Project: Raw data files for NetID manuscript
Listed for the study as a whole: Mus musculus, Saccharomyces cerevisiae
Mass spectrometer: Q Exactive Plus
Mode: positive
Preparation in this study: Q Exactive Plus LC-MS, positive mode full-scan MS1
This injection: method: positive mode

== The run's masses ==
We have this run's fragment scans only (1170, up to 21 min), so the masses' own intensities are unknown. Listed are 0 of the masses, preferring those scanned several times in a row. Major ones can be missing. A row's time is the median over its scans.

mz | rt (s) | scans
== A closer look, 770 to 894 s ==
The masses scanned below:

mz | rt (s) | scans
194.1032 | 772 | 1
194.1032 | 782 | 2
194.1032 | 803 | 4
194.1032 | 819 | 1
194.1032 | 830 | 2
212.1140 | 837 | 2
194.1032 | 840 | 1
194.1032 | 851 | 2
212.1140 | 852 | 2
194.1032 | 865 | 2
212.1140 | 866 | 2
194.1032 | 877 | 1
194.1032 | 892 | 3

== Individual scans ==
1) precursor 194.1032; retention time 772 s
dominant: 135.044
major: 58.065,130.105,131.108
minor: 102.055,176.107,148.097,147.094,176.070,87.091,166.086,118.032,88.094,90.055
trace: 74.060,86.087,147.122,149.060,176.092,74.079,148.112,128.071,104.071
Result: Tentative composition C8H12N5O+. This scan alone may not settle the call.
Assigned peaks: 58.065 = C3H8N+

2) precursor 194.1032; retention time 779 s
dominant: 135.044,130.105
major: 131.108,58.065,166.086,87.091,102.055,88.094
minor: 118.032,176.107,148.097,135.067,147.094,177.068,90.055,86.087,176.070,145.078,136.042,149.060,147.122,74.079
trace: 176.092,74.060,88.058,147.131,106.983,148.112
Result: The ion is C8H12N5O+. This scan alone may not settle the call.
Assigned peaks: 135.067 = C6H7N4+ (C2H5NO lost); 58.065 = C3H8N+

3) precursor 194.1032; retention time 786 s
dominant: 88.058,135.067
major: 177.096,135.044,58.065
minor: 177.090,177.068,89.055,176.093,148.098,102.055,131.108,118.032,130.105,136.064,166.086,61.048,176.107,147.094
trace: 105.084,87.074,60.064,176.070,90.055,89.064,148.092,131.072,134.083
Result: Tentative composition C8H12N5O+. The call may need more than this one scan.

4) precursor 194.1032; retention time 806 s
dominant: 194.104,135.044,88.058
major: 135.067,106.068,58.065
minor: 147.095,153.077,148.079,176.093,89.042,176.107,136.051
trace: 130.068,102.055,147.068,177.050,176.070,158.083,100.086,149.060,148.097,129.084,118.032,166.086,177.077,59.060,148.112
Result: Tentative composition C8H12N5O+. This scan alone may not settle the call.
Assigned peaks: 194.104 = C8H12N5O+ precursor; 176.093 = C8H10N5+ (H2O lost); 153.077 = C6H9N4O+ (C2H3N lost); 147.068 = C7H7N4+ (CH5NO lost); 136.051 = C6H6N3O+ (C2H6N2 lost); 135.067 = C6H7N4+ (C2H5NO lost); 58.065 = C3H8N+

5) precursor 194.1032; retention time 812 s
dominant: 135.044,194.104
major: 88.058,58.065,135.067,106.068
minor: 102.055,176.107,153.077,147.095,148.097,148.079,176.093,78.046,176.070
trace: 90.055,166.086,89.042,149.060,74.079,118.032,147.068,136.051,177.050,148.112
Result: Tentative composition C8H12N5O+. This scan alone may not settle the call.
Assigned peaks: 194.104 = C8H12N5O+ precursor; 176.093 = C8H10N5+ (H2O lost); 153.077 = C6H9N4O+ (C2H3N lost); 135.067 = C6H7N4+ (C2H5NO lost); 58.065 = C3H8N+

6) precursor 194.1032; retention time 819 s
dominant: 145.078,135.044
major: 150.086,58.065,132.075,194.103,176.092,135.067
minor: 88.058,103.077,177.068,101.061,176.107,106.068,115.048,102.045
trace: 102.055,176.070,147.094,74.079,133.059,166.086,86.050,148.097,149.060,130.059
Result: Tentative composition C8H12N5O+. This scan alone may not settle the call.

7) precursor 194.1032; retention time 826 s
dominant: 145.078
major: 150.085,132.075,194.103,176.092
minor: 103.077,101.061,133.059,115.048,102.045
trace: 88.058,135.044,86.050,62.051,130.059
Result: Tentative composition C8H12N5O+. This scan alone may not settle the call. Much of the strong signal is not assigned to this ion.

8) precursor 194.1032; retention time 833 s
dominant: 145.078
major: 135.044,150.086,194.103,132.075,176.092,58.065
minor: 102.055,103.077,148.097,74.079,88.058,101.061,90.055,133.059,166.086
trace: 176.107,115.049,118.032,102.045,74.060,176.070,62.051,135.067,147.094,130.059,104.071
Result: Tentative composition C8H12N5O+. This scan alone may not settle the call.

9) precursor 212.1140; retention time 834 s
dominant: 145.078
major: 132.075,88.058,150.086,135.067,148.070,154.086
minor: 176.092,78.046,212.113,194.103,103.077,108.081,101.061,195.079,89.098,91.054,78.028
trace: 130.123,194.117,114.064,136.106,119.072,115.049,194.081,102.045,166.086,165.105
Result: Tentative composition C8H14N5O2+. Another ion of the same compound would help confirm this. Much of the strong signal is not assigned to this ion.

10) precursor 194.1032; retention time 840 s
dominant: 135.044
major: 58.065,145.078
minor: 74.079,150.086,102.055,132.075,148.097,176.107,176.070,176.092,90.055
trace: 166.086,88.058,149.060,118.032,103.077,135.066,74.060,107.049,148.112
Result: Tentative composition C8H12N5O+. This scan alone may not settle the call.
Assigned peaks: 176.092 = C8H10N5+ (H2O lost); 58.065 = C3H8N+

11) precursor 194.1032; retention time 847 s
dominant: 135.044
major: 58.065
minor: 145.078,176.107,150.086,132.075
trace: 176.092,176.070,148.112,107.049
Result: The ion is C8H12N5O+.
Assigned peaks: 58.065 = C3H8N+

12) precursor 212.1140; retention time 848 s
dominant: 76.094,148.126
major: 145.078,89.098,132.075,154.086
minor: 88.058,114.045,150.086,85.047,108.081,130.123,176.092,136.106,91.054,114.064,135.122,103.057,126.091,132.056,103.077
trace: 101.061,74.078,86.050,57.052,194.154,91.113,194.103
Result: Tentative composition C8H14N5O2+. Another ion of the same compound would help confirm this. Much of the strong signal is not assigned to this ion.

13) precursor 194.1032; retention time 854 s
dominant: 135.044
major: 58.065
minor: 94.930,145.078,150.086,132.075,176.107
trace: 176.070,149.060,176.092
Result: The ion is C8H12N5O+.
Assigned peaks: 58.065 = C3H8N+

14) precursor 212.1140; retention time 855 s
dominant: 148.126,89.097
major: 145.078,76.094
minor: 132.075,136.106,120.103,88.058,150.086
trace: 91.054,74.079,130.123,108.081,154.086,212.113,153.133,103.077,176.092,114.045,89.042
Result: Tentative composition C8H14N5O2+. Another ion of the same compound would help confirm this. Much of the strong signal is not assigned to this ion.

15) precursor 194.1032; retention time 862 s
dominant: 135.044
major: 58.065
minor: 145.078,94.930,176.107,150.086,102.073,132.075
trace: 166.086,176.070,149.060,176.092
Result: The ion is C8H12N5O+.
Assigned peaks: 58.065 = C3H8N+

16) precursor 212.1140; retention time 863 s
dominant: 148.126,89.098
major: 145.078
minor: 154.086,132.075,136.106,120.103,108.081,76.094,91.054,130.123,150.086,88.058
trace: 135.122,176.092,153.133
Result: Tentative composition C8H14N5O2+. Another ion of the same compound would help confirm this. Much of the strong signal is not assigned to this ion.

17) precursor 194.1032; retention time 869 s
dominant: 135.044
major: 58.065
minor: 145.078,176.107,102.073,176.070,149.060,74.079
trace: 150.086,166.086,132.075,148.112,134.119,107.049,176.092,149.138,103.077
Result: Tentative composition C8H12N5O+. This scan alone may not settle the call.
Assigned peaks: 58.065 = C3H8N+

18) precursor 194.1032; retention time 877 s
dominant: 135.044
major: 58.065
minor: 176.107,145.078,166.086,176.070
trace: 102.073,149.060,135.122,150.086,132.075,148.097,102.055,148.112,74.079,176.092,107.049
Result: Tentative composition C8H12N5O+. This scan alone may not settle the call.
Assigned peaks: 58.065 = C3H8N+

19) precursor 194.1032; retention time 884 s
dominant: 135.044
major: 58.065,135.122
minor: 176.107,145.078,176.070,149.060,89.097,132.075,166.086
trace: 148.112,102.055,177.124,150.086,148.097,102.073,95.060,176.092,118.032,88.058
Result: Tentative composition C8H12N5O+. This scan alone may not settle the call.
Assigned peaks: 58.065 = C3H8N+

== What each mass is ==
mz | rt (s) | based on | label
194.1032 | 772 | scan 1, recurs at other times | tentatively C8H12N5O+ (perhaps background, or a peak's tail)
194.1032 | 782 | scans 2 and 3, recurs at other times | probably C8H12N5O+ (perhaps background, or a peak's tail)
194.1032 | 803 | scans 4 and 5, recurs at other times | tentatively C8H12N5O+ (perhaps background, or a peak's tail)
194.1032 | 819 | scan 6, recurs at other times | tentatively C8H12N5O+ (perhaps background, or a peak's tail)
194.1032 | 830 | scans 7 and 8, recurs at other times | tentatively C8H12N5O+ (the spectrum may be mixed) (perhaps background, or a peak's tail)
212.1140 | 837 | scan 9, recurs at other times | tentatively C8H14N5O2+ (the spectrum may be mixed) (perhaps background, or a peak's tail)
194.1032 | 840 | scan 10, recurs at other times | tentatively C8H12N5O+ (perhaps background, or a peak's tail)
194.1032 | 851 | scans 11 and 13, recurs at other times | C8H12N5O+ (perhaps background, or a peak's tail)
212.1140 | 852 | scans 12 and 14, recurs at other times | tentatively C8H14N5O2+ (the spectrum may be mixed) (perhaps background, or a peak's tail)
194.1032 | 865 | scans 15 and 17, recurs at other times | C8H12N5O+ (perhaps background, or a peak's tail)
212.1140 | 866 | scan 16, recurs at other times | tentatively C8H14N5O2+ (the spectrum may be mixed) (perhaps background, or a peak's tail)
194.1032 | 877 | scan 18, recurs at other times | tentatively C8H12N5O+ (perhaps background, or a peak's tail)
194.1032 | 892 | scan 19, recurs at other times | tentatively C8H12N5O+ (perhaps background, or a peak's tail)